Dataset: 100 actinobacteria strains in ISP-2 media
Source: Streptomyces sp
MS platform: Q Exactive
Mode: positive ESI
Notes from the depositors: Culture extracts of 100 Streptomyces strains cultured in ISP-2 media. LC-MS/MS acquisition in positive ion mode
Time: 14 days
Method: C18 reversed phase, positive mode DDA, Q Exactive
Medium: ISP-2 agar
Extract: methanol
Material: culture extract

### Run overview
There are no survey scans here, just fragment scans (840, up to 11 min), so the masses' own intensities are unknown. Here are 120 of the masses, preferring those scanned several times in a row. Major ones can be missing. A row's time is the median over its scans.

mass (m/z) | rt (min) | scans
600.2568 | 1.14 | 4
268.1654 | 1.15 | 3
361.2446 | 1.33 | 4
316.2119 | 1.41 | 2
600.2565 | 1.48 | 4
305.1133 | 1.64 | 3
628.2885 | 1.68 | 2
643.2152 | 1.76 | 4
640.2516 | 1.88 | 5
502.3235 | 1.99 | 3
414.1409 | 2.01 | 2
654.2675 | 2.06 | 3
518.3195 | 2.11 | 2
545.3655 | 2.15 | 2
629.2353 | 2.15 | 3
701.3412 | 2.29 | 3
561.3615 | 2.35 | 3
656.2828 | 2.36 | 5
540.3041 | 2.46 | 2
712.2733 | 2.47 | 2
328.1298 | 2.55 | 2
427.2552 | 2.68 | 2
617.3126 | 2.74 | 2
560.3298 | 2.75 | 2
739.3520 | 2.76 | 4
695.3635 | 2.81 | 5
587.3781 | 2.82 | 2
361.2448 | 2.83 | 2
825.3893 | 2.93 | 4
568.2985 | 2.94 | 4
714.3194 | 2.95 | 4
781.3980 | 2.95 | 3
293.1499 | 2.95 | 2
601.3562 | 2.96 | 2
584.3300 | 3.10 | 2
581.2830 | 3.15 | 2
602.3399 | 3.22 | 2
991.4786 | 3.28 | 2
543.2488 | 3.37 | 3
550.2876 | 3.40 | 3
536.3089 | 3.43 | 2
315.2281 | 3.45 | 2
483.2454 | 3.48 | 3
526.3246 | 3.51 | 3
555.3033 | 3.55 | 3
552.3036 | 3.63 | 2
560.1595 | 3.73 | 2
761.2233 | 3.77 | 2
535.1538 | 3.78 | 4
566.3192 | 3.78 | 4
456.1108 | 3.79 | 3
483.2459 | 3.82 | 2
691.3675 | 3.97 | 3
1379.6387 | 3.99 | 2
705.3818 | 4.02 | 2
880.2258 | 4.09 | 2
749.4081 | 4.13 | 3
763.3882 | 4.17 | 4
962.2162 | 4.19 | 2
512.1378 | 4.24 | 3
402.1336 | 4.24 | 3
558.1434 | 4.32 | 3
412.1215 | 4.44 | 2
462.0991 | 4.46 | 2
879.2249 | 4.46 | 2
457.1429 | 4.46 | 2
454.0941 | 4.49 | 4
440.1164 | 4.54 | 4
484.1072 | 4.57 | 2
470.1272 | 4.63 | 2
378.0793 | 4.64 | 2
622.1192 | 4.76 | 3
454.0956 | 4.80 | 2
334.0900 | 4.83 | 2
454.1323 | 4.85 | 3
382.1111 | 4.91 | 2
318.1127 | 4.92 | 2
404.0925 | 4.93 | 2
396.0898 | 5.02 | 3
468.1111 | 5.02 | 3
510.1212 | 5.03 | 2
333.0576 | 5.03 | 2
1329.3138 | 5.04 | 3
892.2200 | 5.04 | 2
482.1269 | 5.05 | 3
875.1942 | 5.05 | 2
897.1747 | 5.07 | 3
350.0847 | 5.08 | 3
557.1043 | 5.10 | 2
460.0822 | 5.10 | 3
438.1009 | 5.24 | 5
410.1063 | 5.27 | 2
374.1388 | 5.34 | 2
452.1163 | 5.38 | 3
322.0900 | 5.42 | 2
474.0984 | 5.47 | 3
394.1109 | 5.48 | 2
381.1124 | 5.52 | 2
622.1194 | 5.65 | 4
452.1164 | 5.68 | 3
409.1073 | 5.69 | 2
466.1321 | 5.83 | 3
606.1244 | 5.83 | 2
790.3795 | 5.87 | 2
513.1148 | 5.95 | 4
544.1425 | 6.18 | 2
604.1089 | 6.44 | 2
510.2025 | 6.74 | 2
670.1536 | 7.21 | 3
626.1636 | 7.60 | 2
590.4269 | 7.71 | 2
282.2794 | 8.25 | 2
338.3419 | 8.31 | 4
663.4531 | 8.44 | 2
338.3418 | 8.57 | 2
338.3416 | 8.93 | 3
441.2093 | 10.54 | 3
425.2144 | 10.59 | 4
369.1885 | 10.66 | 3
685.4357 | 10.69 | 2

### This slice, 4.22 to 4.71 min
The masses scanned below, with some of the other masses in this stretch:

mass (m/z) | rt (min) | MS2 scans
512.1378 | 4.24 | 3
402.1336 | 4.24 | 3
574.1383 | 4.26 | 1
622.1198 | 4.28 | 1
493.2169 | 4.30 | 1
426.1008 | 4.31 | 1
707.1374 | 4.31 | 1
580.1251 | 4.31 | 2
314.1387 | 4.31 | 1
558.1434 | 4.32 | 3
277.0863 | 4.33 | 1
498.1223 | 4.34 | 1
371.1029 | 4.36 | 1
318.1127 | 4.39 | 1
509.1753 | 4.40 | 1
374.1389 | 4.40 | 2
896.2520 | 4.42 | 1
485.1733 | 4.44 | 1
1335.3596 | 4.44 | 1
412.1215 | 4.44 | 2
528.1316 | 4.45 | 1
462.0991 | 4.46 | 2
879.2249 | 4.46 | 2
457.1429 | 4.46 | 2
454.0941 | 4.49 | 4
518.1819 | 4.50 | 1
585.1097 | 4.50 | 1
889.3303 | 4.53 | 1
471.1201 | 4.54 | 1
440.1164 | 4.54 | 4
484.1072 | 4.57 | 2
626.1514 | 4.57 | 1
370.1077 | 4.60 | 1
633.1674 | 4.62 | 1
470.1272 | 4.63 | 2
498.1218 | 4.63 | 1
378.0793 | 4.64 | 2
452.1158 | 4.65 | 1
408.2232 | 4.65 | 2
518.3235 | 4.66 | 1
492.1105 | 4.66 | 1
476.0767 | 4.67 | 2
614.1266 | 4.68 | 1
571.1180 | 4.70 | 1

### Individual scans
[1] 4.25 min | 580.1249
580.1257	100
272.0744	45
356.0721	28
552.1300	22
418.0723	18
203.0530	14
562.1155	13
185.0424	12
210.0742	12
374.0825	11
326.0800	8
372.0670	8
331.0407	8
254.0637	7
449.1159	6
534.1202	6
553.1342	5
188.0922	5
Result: Neutral losses: H2O to 562.1155, CO to 552.1300, CH2O2 to 534.1202, C6H10O5 to 418.0723.

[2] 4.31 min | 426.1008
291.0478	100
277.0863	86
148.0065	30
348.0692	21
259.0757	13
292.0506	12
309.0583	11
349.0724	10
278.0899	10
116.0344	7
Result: Ion formula probably C22H20NO6S+. Confidence 0.64.
Assigned peaks: 348.0692 = C20H14NO3S+ (C2H6O3 lost); 309.0583 = C18H13O3S+; 291.0478 = C18H11O2S+; 277.0863 = C18H13O3+; 259.0757 = C18H11O2+; 148.0065 = C4H6NO3S+; 116.0344 = C4H6NO3+
Candidates for C22H19NO6S [M+H]+, with the chance of each: NC(CSC1c2cc(O)c(O)c3ccc(-c4ccccc4)c(c23)C(=O)C1O)C(=O)O (in silico): 7%; NC(CSC1c2cc(O)c(O)c3c(-c4ccccc4)ccc(c23)C(=O)C1O)C(=O)O (in silico): 4%; not listed: 89%

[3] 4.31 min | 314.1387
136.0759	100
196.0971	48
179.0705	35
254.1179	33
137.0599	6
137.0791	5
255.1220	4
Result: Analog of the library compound (O=C(Cc1ccccc1)NC(Cc1ccc(O)cc1)C(=O)O); mass difference +14.0157, +CH2. 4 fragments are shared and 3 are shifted. Ion C18H20NO4+, neutral C18H19NO4. The scaffold is a hypothesis.
Assigned peaks: 254.1179 = C16H16NO2+ (C2H4O2 lost); 196.0971 = C10H14NO3+; 179.0705 = C10H11O3+; 137.0599 = C8H9O2+; 136.0759 = C8H10NO+

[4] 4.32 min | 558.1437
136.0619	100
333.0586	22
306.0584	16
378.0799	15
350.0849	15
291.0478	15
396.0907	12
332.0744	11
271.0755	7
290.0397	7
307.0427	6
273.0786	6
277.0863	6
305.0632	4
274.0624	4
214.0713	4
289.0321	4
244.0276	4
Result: Neutral losses: C6H10O5 to 396.0907, C6H12O6 to 378.0799. Small ions: 136.0619 C5H6N5+. Possible markers: 136.0619 (protonated adenine).

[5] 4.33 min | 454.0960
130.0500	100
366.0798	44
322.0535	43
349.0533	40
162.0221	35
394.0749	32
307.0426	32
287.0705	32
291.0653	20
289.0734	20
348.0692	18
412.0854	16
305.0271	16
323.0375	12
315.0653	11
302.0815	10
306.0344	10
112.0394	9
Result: C23H20NO7S+; most likely C23H19NO7S as [M+H]+. No structure assigned. Confidence 0.83.
Assigned peaks: 412.0854 = C21H18NO6S+ (C2H2O lost); 394.0749 = C21H16NO5S+ (C2H4O2 lost); 366.0798 = C20H16NO4S+ (C3H4O3 lost); 349.0533 = C20H13O4S+; 348.0692 = C20H14NO3S+; 323.0375 = C18H11O4S+; 322.0535 = C18H12NO3S+; 315.0653 = C20H11O4+; 307.0426 = C18H11O3S+; 302.0815 = C19H12NO3+; 291.0653 = C18H11O4+; 287.0705 = C19H11O3+; 162.0221 = C5H8NO3S+; 130.0500 = C5H8NO3+; 112.0394 = C5H6NO2+

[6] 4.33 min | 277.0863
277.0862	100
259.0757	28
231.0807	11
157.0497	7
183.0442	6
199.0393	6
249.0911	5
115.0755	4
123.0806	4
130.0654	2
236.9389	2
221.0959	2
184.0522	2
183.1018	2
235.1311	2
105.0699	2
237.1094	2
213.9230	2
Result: Composition C18H13O3+; not identified further. Confidence 1.00.
Assigned peaks: 277.0862 = precursor; 259.0757 = C18H11O2+ (H2O lost); 249.0911 = C17H13O2+ (CO lost); 231.0807 = C17H11O+ (CH2O2 lost); 221.0959 = C16H13O+ (C2O2 lost); 199.0393 = C12H7O3+ (C6H6 lost); 183.0442 = C12H7O2+ (C6H6O lost)

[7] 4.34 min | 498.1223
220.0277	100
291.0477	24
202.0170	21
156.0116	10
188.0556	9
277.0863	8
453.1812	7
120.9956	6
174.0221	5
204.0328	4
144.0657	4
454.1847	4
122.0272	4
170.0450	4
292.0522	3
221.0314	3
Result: Formula candidates: C25H24NO8S+, score 0.31.

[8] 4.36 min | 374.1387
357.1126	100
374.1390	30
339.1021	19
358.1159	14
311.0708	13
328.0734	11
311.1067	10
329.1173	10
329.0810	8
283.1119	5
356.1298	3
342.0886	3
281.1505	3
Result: Ion formula probably C23H20NO4+. Confidence 0.81.
Assigned peaks: 374.1390 = precursor; 357.1126 = C23H17O4+ (NH3 lost); 339.1021 = C23H15O3+ (H2O + NH3 lost); 329.1173 = C22H17O3+ (CH3NO lost); 329.0810 = C21H13O4+ (C2H7N lost); 328.0734 = C21H12O4+•; 311.1067 = C22H15O2+ (CH5NO2 lost); 311.0708 = C21H11O3+; 283.1119 = C21H15O+ (C2H5NO3 lost)

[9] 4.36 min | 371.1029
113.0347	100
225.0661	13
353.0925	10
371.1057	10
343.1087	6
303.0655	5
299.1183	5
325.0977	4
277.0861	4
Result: Ion formula probably C22H15N2O4+. Confidence 0.81.
Assigned peaks: 371.1057 = precursor; 353.0925 = C22H13N2O3+ (H2O lost); 343.1087 = C21H15N2O3+ (CO lost); 325.0977 = C21H13N2O2+ (CH2O2 lost); 303.0655 = C19H11O4+ (C3H4N2 lost); 299.1183 = C20H15N2O+ (C2O3 lost); 225.0661 = C13H9N2O2+; 113.0347 = C4H5N2O2+

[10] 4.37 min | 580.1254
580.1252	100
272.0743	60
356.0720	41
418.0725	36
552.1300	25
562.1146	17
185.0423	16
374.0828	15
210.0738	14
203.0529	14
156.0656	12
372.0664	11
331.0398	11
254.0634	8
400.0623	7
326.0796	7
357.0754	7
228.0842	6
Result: Neutral losses: H2O to 562.1146, CO to 552.1300, C6H10O5 to 418.0725, C6H12O6 to 400.0623. Small ions: 156.0656 C7H10NO3+. Formula candidates: C27H27NNaO10S+, score 0.42.

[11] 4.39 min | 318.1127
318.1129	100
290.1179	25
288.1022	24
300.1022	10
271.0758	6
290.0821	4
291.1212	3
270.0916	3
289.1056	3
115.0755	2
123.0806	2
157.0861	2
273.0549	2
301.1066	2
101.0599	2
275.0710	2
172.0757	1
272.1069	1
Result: C20H16NO3+; most likely C20H15NO3 as [M+H]+. No structure assigned. Confidence 0.72.
Assigned peaks: 318.1129 = precursor; 300.1022 = C20H14NO2+ (H2O lost); 290.1179 = C19H16NO2+ (CO lost); 290.0821 = C18H12NO3+ (C2H4 lost); 288.1022 = C19H14NO2+ (CH2O lost); 275.0710 = C18H11O3+ (C2H5N lost); 272.1069 = C19H14NO+ (CH2O2 lost); 271.0758 = C19H11O2+ (CH5NO lost); 270.0916 = C19H12NO+ (CH4O2 lost); 172.0757 = C11H10NO+

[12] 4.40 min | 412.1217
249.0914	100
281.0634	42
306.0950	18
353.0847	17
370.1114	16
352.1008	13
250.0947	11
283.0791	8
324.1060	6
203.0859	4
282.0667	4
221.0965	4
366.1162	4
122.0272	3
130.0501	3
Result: C22H22NO5S+; most likely C22H21NO5S as [M+H]+. No structure assigned. Confidence 0.99.
Assigned peaks: 370.1114 = C20H20NO4S+ (C2H2O lost); 353.0847 = C20H17O4S+ (C2H5NO lost); 352.1008 = C20H18NO3S+ (C2H4O2 lost); 324.1060 = C19H18NO2S+ (C3H4O3 lost); 306.0950 = C19H16NOS+; 283.0791 = C17H15O2S+; 281.0634 = C17H13O2S+; 249.0914 = C17H13O2+; 203.0859 = C16H11+

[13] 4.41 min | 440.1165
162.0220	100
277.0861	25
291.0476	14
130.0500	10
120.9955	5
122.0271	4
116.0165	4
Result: Ion formula probably C23H22NO6S+. Confidence 0.64.
Assigned peaks: 291.0476 = C18H11O2S+; 277.0861 = C18H13O3+; 162.0220 = C5H8NO3S+; 130.0500 = C5H8NO3+; 122.0271 = C3H8NO2S+; 120.9955 = C3H5O3S+

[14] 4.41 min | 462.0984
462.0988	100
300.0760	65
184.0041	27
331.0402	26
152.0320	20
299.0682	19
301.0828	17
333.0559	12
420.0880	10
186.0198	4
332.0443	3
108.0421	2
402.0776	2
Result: Neutral losses: C2H2O to 420.0880, C5H7NO3 to 333.0559.

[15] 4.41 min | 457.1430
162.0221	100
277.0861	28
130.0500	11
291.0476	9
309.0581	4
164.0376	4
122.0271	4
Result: Formula candidates: C23H25N2O6S+, score 0.88. Top candidate: [M+H]+ of C23H24N2O6S. Assuming C23H25N2O6S+: peaks explained: 309.0581 C18H13O3S+, 291.0476 C18H11O2S+, 164.0376 C5H10NO3S+, 162.0221 C5H8NO3S+, 130.0500 C5H8NO3+.

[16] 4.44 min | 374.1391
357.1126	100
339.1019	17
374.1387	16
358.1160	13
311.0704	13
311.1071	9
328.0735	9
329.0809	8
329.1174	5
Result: Ion formula probably C23H20NO4+. Confidence 0.81.
Assigned peaks: 374.1387 = precursor; 357.1126 = C23H17O4+ (NH3 lost); 339.1019 = C23H15O3+ (H2O + NH3 lost); 329.1174 = C22H17O3+ (CH3NO lost); 329.0809 = C21H13O4+ (C2H7N lost); 311.1071 = C22H15O2+ (CH5NO2 lost); 311.0704 = C21H11O3+

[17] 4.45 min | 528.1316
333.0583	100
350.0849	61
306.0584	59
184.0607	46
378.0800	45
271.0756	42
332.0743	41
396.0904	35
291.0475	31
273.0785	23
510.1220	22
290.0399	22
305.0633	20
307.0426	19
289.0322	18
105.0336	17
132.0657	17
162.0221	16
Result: Neutral losses: H2O to 510.1220, C5H8O4 to 396.0904. Small ions: 132.0657 C5H10NO3+. Formula candidates: C26H26NO9S+, score 0.23.

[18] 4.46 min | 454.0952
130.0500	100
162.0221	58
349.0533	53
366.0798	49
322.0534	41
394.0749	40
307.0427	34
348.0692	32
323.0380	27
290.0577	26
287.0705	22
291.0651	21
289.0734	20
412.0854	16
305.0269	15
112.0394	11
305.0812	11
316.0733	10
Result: C23H20NO7S+; most likely C23H19NO7S as [M+H]+. No structure assigned. Confidence 0.83. Class: Carboxylic acids and derivatives.
Assigned peaks: 412.0854 = C21H18NO6S+ (C2H2O lost); 394.0749 = C21H16NO5S+ (C2H4O2 lost); 366.0798 = C20H16NO4S+ (C3H4O3 lost); 349.0533 = C20H13O4S+; 348.0692 = C20H14NO3S+; 323.0380 = C18H11O4S+; 322.0534 = C18H12NO3S+; 316.0733 = C20H12O4+•; 307.0427 = C18H11O3S+; 305.0812 = C19H13O4+; 291.0651 = C18H11O4+; 290.0577 = C18H10O4+•; 287.0705 = C19H11O3+; 162.0221 = C5H8NO3S+; 130.0500 = C5H8NO3+; 112.0394 = C5H6NO2+

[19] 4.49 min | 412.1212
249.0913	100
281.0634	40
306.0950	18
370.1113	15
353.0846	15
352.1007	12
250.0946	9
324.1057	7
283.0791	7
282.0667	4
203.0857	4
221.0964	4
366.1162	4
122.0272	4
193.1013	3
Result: C22H22NO5S+; most likely C22H21NO5S as [M+H]+. No structure assigned. Confidence 0.99.
Assigned peaks: 370.1113 = C20H20NO4S+ (C2H2O lost); 353.0846 = C20H17O4S+ (C2H5NO lost); 352.1007 = C20H18NO3S+ (C2H4O2 lost); 324.1057 = C19H18NO2S+ (C3H4O3 lost); 306.0950 = C19H16NOS+; 283.0791 = C17H15O2S+; 281.0634 = C17H13O2S+; 249.0913 = C17H13O2+

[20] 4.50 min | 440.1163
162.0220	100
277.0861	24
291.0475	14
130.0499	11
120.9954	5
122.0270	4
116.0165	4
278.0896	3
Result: Ion formula probably C23H22NO6S+. Confidence 0.64.
Assigned peaks: 291.0475 = C18H11O2S+; 277.0861 = C18H13O3+; 162.0220 = C5H8NO3S+; 130.0499 = C5H8NO3+; 122.0270 = C3H8NO2S+; 120.9954 = C3H5O3S+

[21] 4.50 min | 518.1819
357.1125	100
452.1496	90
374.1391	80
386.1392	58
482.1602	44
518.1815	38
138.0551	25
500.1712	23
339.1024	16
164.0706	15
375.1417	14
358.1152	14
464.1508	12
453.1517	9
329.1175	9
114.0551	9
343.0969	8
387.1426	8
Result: Neutral losses: H2O to 500.1712, 2 H2O to 482.1602, 3 H2O to 464.1508, C5H8O4 to 386.1392. Formula candidates: C29H28NO8+, score 0.83. Top candidate: [M+H]+ of C29H27NO8. Assuming C29H28NO8+: fragments: 500.1712 C29H26NO7+, 482.1602 C29H24NO6+, 464.1508 C29H22NO5+, 452.1496 C28H22NO5+, 386.1392 C24H20NO4+, 374.1391 C23H20NO4+, 357.1125 C23H17O4+, 343.0969 C22H15O4+, 339.1024 C23H15O3+, 329.1175 C22H17O3+, 164.0706 C9H10NO2+, 138.0551 C7H8NO2+, 114.0551 C5H8NO2+.

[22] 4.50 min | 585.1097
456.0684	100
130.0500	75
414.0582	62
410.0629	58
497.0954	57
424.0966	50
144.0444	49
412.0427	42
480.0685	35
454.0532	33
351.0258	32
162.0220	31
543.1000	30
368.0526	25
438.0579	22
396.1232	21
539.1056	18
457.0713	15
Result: Neutral losses: C2H2O to 543.1000, CH2O2 to 539.1056, C5H7NO3 to 456.0684. Small ions: 130.0500 C5H8NO3+. Formula candidates: C32H22N2NaO6S+, score 0.15.

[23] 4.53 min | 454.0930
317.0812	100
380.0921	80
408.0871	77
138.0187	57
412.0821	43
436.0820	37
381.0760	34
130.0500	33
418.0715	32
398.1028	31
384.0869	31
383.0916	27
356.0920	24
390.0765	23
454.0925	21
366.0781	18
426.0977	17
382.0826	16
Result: C26H16NO7+; most likely C26H15NO7 as [M+H]+. No structure assigned. Confidence 0.98.
Assigned peaks: 454.0925 = precursor; 436.0820 = C26H14NO6+ (H2O lost); 426.0977 = C25H16NO6+ (CO lost); 412.0821 = C24H14NO6+ (C2H2O lost); 408.0871 = C25H14NO5+ (CH2O2 lost); 398.1028 = C24H16NO5+ (C2O2 lost); 384.0869 = C23H14NO5+ (C3H2O2 lost); 383.0916 = C24H15O5+ (C2HNO2 lost); 381.0760 = C24H13O5+ (C2H3NO2 lost); 380.0921 = C24H14NO4+ (C2H2O3 lost); 356.0920 = C22H14NO4+ (C4H2O3 lost); 317.0812 = C20H13O4+; 138.0187 = C6H4NO3+

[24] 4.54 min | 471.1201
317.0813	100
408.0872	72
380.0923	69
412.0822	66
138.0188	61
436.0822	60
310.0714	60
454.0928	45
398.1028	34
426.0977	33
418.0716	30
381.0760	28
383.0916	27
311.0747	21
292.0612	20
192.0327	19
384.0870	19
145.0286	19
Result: This mass peaks at the same time as that of scan 5, and the two masses fit one molecule, C23H19NO7S, as [M+H]+ there and [M+NH4]+ here. Without that clue: Neutral losses: NH3 to 454.0928, H2O + NH3 to 436.0822, CH3NO to 426.0977. Formula candidates: C21H24N2NaO7S+, score 0.54; C26H19N2O7+, score 0.23. Top candidate: [M+Na]+ of C21H24N2O7S. Assuming C21H24N2NaO7S+: peaks explained: 454.0928 C21H21NNaO7S+, 426.0977 C20H21NNaO6S+, 412.0822 C19H19NNaO6S+, 408.0872 C20H19NNaO5S+, 398.1028 C19H21NNaO5S+, 384.0870 C18H19NNaO5S+, 380.0923 C19H19NNaO4S+, 292.0612 C12H15NNaO4S+, 192.0327 C6H10NO4S+, 138.0188 C6H4NO3+.

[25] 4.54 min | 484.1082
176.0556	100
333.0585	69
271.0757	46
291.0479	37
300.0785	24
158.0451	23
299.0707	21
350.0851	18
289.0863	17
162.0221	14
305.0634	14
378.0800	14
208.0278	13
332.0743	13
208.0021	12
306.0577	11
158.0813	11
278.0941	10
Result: Small ions: 158.0813 C7H12NO3+, 158.0451 C6H8NO4+.

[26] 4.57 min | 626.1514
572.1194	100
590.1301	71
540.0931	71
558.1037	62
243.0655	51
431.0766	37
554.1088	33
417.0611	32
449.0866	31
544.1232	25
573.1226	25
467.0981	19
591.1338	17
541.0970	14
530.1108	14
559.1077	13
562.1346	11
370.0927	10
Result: Neutral losses: 2 H2O to 590.1301, 3 H2O to 572.1194, CH2O2 + H2O to 562.1346.

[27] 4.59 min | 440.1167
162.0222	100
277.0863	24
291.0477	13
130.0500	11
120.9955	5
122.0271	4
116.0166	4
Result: Ion formula probably C23H22NO6S+. Confidence 0.64.
Assigned peaks: 291.0477 = C18H11O2S+; 277.0863 = C18H13O3+; 162.0222 = C5H8NO3S+; 130.0500 = C5H8NO3+; 120.9955 = C3H5O3S+

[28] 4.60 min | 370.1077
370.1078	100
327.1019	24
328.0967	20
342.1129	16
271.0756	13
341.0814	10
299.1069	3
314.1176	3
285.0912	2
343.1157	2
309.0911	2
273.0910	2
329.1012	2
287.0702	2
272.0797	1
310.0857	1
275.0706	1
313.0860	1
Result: Ion formula probably C23H16NO4+. Confidence 0.84.
Assigned peaks: 370.1078 = precursor; 342.1129 = C22H16NO3+ (CO lost); 341.0814 = C22H13O4+ (CH3N lost); 328.0967 = C21H14NO3+ (C2H2O lost); 327.1019 = C22H15O3+ (HNCO lost); 314.1176 = C21H16NO2+ (C2O2 lost); 313.0860 = C21H13O3+ (C2H3NO lost); 310.0857 = C21H12NO2+ (C2H4O2 lost); 309.0911 = C22H13O2+ (CH3NO2 lost); 299.1069 = C21H15O2+ (C2HNO2 lost); 287.0702 = C19H11O3+ (C4H5NO lost); 285.0912 = C20H13O2+ (C3H3NO2 lost); 275.0706 = C18H11O3+ (C5H5NO lost); 273.0910 = C19H13O2+ (C4H3NO2 lost); 271.0756 = C19H11O2+ (C4H5NO2 lost)

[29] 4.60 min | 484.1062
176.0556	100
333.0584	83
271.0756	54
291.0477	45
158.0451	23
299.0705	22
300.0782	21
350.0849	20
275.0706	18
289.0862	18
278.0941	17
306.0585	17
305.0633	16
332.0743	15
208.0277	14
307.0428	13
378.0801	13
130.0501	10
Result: Formula candidates: C24H22NO8S+, score 0.87. Assuming C24H22NO8S+: assigned ions: 378.0801 C21H16NO4S+, 350.0849 C20H16NO3S+, 333.0584 C20H13O3S+, 332.0743 C20H14NO2S+, 307.0428 C18H11O3S+, 306.0585 C18H12NO2S+, 305.0633 C19H13O2S+, 299.0705 C20H11O3+, 291.0477 C18H11O2S+, 289.0862 C19H13O3+, 275.0706 C18H11O3+, 271.0756 C19H11O2+, 208.0277 C6H10NO5S+, 176.0556 C6H10NO5+, 158.0451 C6H8NO4+, 130.0501 C5H8NO3+.

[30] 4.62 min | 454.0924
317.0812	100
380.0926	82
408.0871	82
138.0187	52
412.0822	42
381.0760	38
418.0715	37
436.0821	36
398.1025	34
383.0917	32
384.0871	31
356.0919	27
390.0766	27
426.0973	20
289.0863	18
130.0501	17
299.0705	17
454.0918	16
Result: C26H16NO7+; most likely C26H15NO7 as [M+H]+. No structure assigned. Confidence 0.98.
Assigned peaks: 454.0918 = precursor; 436.0821 = C26H14NO6+ (H2O lost); 426.0973 = C25H16NO6+ (CO lost); 412.0822 = C24H14NO6+ (C2H2O lost); 408.0871 = C25H14NO5+ (CH2O2 lost); 398.1025 = C24H16NO5+ (C2O2 lost); 384.0871 = C23H14NO5+ (C3H2O2 lost); 383.0917 = C24H15O5+ (C2HNO2 lost); 381.0760 = C24H13O5+ (C2H3NO2 lost); 380.0926 = C24H14NO4+ (C2H2O3 lost); 356.0919 = C22H14NO4+ (C4H2O3 lost); 317.0812 = C20H13O4+; 299.0705 = C20H11O3+; 138.0187 = C6H4NO3+

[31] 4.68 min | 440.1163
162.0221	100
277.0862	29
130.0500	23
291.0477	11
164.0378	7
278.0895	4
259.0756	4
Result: Ion formula probably C23H22NO6S+. Confidence 0.64.
Assigned peaks: 291.0477 = C18H11O2S+; 277.0862 = C18H13O3+; 164.0378 = C5H10NO3S+; 162.0221 = C5H8NO3S+; 130.0500 = C5H8NO3+

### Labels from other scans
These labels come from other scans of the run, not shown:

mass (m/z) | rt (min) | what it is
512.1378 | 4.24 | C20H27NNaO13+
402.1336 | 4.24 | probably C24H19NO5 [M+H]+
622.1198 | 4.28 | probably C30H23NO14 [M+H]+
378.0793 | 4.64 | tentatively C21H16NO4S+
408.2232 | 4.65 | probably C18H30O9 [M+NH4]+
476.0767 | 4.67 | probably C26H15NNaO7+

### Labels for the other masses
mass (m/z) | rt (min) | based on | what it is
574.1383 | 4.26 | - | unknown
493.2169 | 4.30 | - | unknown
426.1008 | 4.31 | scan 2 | tentatively C22H20NO6S+
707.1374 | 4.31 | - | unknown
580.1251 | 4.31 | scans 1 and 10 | unknown
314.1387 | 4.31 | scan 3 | C18H20NO4+
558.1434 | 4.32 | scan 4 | unknown
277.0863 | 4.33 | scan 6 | C18H13O3+
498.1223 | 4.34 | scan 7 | unknown
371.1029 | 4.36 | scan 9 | tentatively C22H15N2O4+
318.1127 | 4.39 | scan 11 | probably C20H15NO3 [M+H]+
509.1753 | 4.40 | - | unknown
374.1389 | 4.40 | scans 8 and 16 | tentatively C23H20NO4+
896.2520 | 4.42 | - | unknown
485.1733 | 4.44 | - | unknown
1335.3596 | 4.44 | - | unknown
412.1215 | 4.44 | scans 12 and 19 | probably C22H21NO5S [M+H]+
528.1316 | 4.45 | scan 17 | unknown
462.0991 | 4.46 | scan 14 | unknown
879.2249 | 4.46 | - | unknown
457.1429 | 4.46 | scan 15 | unknown
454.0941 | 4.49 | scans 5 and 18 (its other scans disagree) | probably C23H19NO7S [M+H]+
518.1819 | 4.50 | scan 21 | unknown
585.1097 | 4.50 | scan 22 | unknown
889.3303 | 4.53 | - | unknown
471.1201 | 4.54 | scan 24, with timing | probably [M+NH4]+ of the molecule that gives 454.0941 (C23H19NO7S)
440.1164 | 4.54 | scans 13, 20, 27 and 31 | tentatively C23H22NO6S+
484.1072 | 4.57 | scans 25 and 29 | unknown
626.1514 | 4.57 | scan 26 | unknown
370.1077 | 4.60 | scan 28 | tentatively C23H16NO4+
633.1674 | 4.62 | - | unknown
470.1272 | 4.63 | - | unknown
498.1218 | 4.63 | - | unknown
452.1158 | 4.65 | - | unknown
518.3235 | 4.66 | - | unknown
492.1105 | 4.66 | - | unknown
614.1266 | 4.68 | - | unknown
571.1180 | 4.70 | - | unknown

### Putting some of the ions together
- At 4.49 min, 2 masses probably come from one molecule, C23H19NO7S: 454.0941 [M+H]+ and 471.1201 [M+NH4]+.